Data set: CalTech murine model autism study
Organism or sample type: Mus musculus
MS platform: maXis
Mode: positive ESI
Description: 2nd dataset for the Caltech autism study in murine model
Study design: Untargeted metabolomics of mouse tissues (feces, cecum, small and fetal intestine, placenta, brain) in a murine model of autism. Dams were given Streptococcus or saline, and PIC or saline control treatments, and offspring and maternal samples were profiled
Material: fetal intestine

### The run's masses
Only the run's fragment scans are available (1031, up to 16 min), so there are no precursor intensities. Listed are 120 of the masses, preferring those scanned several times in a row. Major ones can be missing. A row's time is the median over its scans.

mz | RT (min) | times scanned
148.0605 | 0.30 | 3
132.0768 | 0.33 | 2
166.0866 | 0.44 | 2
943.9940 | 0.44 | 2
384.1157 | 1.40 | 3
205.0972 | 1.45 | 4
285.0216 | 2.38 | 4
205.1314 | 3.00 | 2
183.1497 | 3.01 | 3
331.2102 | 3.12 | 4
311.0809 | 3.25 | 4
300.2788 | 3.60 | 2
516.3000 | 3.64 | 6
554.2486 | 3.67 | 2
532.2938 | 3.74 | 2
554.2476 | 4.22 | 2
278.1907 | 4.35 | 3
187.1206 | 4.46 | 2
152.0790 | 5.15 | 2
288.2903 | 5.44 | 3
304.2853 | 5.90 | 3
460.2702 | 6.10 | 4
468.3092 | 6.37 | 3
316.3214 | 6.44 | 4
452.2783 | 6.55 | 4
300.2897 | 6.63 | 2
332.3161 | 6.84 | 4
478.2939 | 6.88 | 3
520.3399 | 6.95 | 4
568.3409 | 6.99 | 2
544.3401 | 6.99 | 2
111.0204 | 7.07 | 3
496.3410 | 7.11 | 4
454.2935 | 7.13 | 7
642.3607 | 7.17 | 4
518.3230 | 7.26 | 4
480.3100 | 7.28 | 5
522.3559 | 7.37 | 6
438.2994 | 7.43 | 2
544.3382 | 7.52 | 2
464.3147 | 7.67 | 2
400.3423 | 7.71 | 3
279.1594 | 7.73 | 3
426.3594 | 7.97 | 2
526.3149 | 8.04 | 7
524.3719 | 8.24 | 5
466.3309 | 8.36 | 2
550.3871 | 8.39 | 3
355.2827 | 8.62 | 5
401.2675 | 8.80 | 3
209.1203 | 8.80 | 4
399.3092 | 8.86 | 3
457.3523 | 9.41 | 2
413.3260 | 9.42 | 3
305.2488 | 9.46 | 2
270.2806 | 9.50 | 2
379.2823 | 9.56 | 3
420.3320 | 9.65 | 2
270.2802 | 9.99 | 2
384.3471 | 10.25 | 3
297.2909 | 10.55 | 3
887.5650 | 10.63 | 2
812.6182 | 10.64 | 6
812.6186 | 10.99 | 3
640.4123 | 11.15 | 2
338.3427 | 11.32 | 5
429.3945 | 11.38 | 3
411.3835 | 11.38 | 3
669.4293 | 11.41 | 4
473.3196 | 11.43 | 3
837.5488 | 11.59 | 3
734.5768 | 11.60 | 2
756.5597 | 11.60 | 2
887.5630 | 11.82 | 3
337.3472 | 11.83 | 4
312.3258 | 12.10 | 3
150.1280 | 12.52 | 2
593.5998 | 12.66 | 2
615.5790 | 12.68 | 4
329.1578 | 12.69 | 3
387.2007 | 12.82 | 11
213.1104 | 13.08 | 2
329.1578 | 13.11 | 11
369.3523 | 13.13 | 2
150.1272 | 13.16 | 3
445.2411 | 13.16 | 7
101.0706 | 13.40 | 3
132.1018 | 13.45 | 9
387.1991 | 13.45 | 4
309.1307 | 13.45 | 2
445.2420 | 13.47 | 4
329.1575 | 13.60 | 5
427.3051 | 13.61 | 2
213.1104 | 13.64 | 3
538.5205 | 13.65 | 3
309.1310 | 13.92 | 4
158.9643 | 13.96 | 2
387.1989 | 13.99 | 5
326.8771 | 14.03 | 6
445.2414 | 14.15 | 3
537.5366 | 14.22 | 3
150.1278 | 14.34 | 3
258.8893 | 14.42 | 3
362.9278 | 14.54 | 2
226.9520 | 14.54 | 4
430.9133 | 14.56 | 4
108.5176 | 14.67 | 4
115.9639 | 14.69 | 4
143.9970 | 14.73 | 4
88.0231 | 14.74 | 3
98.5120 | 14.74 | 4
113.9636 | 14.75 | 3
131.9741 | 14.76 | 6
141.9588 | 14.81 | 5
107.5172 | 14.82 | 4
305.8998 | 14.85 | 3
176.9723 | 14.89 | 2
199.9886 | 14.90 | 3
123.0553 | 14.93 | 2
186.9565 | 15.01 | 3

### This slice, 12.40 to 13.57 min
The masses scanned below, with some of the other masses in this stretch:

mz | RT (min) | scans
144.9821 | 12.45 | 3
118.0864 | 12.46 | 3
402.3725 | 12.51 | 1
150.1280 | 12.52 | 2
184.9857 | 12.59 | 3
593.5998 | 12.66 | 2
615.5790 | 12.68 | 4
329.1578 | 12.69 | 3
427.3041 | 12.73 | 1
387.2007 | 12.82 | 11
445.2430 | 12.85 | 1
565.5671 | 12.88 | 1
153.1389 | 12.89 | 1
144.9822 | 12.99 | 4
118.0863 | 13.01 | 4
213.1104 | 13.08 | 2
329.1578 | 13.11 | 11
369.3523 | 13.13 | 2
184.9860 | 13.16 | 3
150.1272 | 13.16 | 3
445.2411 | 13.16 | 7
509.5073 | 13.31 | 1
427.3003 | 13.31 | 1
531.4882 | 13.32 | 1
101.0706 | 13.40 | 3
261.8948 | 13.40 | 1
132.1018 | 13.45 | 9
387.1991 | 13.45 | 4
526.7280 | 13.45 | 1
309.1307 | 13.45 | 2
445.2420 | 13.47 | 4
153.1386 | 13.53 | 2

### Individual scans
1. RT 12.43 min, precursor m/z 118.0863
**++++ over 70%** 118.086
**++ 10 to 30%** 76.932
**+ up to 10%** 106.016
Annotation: Best ion formula, uncertain: C5H12NO2+. This scan alone may not settle the call.

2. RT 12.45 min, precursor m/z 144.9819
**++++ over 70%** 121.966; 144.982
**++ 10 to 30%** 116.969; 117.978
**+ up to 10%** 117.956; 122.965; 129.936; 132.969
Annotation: Likely inorganic or metal-containing ion. Estimated probability 0.80.

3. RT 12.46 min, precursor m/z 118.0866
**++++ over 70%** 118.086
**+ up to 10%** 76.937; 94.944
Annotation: Best ion formula, uncertain: C5H12NO2+.

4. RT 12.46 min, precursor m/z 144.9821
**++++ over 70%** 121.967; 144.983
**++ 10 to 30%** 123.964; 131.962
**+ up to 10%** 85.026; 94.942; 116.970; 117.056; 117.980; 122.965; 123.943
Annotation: Likely inorganic or metal-containing ion. Estimated probability 0.80.

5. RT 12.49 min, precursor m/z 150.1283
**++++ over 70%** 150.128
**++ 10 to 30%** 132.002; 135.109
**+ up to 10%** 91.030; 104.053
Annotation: Best ion formula, uncertain: C10H16N+. This scan alone may not settle the call.

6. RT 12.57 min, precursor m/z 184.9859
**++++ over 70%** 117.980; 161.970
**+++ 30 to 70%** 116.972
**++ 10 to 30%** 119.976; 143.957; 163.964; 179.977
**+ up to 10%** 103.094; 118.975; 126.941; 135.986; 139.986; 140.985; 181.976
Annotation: Likely inorganic or metal-containing ion. Estimated probability 0.80.

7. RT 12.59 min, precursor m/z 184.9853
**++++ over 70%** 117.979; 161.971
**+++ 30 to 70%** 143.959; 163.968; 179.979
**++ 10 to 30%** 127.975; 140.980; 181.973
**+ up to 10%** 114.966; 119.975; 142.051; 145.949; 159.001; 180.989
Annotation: Likely inorganic or metal-containing ion. Estimated probability 0.80.

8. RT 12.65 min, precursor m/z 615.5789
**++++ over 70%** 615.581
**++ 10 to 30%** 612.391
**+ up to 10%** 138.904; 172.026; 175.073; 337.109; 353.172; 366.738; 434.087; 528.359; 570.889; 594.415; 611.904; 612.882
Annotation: Best ion formula, uncertain: C38H76N2NaO2+. Another ion of the same compound would help confirm this.

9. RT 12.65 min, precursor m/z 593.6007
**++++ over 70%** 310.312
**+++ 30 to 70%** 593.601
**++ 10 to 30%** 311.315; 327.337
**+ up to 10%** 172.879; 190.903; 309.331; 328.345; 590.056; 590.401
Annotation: Likely formula C38H76N2O2 ([M+H]+, ion C38H77N2O2+). This scan alone may not settle the call. Estimated probability 0.76.
Peak assignments:
  310.312: C20H40NO+
  327.337: C20H43N2O+
  593.601: C38H77N2O2+ precursor
Structure candidates for C38H76N2O2 [M+H]+, most likely first:
  CCCCCCCCCCCCCCCCCC(=O)NCCNC(=O)CCCCCCCCCCCCCCCCC (0.33)
  CC(C)CCCCCCCCCCCCCCC(=O)NCCNC(=O)CCCCCCCCCCCCCCC(C)C (0.04)
  something else (0.63)

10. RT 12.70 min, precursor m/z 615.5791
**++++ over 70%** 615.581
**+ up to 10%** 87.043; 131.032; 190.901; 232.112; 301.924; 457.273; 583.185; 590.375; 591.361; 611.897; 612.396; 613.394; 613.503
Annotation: Comes out with scan 9, and together they fit one molecule, C38H76N2O2, as [M+H]+ there and [M+Na]+ here. That would make the ion C38H76N2NaO2+.

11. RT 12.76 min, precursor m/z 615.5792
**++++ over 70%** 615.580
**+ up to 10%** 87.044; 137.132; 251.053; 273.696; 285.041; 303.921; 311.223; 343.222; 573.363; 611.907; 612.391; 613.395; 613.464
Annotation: Elutes with scan 9, and together they fit one molecule, C38H76N2O2, as [M+H]+ there and [M+Na]+ here. The ion is then C38H76N2NaO2+.

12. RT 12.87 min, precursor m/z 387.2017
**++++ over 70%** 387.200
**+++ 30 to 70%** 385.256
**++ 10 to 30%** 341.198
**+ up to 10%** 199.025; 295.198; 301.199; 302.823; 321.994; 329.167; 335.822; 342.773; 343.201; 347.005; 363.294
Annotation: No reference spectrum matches. No formula scored well. Mass differences fit CH2O2 to 341.198, C3H2O3 to 301.199.

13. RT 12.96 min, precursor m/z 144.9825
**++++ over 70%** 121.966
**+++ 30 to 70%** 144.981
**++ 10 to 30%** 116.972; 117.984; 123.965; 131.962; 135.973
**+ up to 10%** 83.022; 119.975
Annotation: Likely inorganic or metal-containing ion. This scan alone may not settle the call. Estimated probability 0.65.

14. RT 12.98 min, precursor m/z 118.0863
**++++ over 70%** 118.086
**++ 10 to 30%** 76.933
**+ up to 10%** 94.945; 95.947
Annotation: Best ion formula, uncertain: C5H12NO2+. This scan alone may not settle the call.

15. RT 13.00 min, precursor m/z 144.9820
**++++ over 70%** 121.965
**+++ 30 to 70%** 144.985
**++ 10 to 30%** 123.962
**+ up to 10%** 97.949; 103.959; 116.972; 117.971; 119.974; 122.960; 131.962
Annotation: Likely inorganic or metal-containing ion. Estimated probability 0.80.

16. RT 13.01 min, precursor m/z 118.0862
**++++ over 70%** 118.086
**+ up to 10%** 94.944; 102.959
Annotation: Ion formula C5H12NO2+; adduct and structure open.

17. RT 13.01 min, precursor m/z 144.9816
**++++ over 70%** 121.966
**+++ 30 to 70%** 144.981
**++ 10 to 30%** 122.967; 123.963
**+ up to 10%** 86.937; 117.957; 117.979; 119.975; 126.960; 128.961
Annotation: Likely inorganic or metal-containing ion. Estimated probability 0.80.

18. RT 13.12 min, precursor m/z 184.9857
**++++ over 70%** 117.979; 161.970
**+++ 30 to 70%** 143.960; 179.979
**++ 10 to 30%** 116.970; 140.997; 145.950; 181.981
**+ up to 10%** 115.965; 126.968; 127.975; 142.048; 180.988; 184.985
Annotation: Likely inorganic or metal-containing ion. Estimated probability 0.80.

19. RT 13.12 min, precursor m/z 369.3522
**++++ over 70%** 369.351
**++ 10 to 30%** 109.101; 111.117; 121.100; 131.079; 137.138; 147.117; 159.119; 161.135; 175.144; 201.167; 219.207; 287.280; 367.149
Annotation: Ion formula C27H45+; adduct and structure open. This scan alone may not settle the call.

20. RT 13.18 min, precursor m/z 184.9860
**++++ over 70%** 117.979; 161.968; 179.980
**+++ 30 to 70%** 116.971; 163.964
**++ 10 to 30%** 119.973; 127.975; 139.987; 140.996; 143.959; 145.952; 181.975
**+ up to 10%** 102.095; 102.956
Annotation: Likely inorganic or metal-containing ion. Estimated probability 0.80.

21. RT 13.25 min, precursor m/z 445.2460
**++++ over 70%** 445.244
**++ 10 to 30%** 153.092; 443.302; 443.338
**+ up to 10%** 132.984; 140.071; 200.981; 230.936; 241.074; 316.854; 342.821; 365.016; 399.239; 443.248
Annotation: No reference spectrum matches. No formula scored well. Mass differences fit CH2O2 to 399.239.

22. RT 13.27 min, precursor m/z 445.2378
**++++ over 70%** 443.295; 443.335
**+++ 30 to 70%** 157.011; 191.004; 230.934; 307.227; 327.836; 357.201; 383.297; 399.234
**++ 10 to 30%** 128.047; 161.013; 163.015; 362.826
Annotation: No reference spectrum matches. No formula scored well. Mass differences fit CH2O2 to 399.234.

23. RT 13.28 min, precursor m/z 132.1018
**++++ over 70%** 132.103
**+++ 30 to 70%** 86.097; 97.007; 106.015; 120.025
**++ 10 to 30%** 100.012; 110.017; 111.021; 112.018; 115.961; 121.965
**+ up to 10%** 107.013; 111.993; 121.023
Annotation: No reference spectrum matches. No formula scored well. Mass differences fit CH2O2 to 86.097.

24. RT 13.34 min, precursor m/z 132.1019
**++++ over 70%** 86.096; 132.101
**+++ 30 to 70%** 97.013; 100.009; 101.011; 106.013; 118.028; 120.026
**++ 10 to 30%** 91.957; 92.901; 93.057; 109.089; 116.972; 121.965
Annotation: Likely formula C6H13NO2 ([M+H]+, ion C6H14NO2+). Some main peaks are unassigned, so the spectrum may be mixed.

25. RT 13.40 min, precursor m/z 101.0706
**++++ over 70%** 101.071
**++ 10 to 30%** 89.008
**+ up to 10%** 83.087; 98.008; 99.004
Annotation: Best ion formula, uncertain: C4H9N2O+.

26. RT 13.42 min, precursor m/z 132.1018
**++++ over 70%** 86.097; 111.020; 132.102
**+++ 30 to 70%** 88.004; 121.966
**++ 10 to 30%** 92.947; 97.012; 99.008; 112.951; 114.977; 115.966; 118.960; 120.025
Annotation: Likely formula C6H13NO2 ([M+H]+, ion C6H14NO2+). Some main peaks are unassigned, so the spectrum may be mixed.

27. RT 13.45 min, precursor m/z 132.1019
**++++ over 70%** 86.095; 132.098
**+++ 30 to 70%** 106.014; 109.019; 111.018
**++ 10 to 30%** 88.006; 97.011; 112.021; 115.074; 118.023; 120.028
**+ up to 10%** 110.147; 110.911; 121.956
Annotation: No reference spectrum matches. No formula scored well. Mass differences fit NH3 to 115.074.

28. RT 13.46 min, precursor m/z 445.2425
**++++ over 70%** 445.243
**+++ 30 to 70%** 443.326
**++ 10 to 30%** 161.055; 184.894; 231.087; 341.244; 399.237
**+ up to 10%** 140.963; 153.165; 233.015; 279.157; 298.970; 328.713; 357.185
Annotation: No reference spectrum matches. No formula scored well. Mass differences fit CH2O2 to 399.237.

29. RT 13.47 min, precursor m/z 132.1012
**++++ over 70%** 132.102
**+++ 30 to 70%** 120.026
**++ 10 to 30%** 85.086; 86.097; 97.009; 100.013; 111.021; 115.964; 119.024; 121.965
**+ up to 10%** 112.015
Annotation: Best ion formula, uncertain: C6H14NO2+. Some main peaks are unassigned, so the spectrum may be mixed.

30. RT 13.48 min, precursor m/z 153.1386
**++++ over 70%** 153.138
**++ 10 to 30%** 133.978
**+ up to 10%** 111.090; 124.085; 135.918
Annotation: Best ion formula, uncertain: C9H17N2+.

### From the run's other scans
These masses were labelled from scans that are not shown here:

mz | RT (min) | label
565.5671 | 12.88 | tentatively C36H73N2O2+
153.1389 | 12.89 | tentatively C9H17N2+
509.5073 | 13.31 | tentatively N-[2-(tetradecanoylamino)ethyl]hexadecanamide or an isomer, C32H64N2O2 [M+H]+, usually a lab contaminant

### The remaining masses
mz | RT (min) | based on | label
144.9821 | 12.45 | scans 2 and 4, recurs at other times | probably an inorganic or metal-containing ion (perhaps background, or a peak's tail)
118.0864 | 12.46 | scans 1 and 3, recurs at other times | tentatively C5H12NO2+ (perhaps background, or a peak's tail)
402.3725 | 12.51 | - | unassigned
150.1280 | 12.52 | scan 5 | tentatively C10H16N+
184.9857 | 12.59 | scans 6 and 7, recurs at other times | probably an inorganic or metal-containing ion (perhaps background, or a peak's tail)
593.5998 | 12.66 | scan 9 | probably C38H76N2O2 [M+H]+
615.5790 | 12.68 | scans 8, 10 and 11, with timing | probably [M+Na]+ of the molecule that gives 593.5998 (C38H76N2O2)
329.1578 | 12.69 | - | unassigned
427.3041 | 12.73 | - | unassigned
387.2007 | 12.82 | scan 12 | unassigned
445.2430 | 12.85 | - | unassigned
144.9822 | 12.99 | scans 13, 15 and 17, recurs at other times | probably an inorganic or metal-containing ion (perhaps background, or a peak's tail)
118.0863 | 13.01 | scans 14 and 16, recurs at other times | tentatively C5H12NO2+ (perhaps background, or a peak's tail)
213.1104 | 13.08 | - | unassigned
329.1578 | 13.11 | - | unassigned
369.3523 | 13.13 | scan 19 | probably C27H45+
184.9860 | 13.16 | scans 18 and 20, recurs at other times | probably an inorganic or metal-containing ion (perhaps background, or a peak's tail)
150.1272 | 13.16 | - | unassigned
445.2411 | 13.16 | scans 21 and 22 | unassigned
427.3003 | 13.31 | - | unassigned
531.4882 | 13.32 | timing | probably [M+Na]+ of the molecule that gives 509.5073 (C32H64N2O2), usually a lab contaminant
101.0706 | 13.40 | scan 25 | tentatively C4H9N2O+
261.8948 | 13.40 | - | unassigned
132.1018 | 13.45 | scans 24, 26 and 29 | probably C6H13NO2 [M+H]+ (the spectrum may be mixed)
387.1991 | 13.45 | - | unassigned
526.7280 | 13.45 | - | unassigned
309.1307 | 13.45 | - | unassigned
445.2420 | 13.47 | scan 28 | unassigned
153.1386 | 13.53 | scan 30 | tentatively C9H17N2+

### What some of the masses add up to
- At 12.66 min, 2 masses probably come from one molecule, C38H76N2O2: 593.5998 [M+H]+ and 615.5790 [M+Na]+.
- At 13.31 min, 2 masses probably come from one molecule, tentatively N-[2-(tetradecanoylamino)ethyl]hexadecanamide or an isomer (C32H64N2O2), usually a lab contaminant: 509.5073 [M+H]+ and 531.4882 [M+Na]+.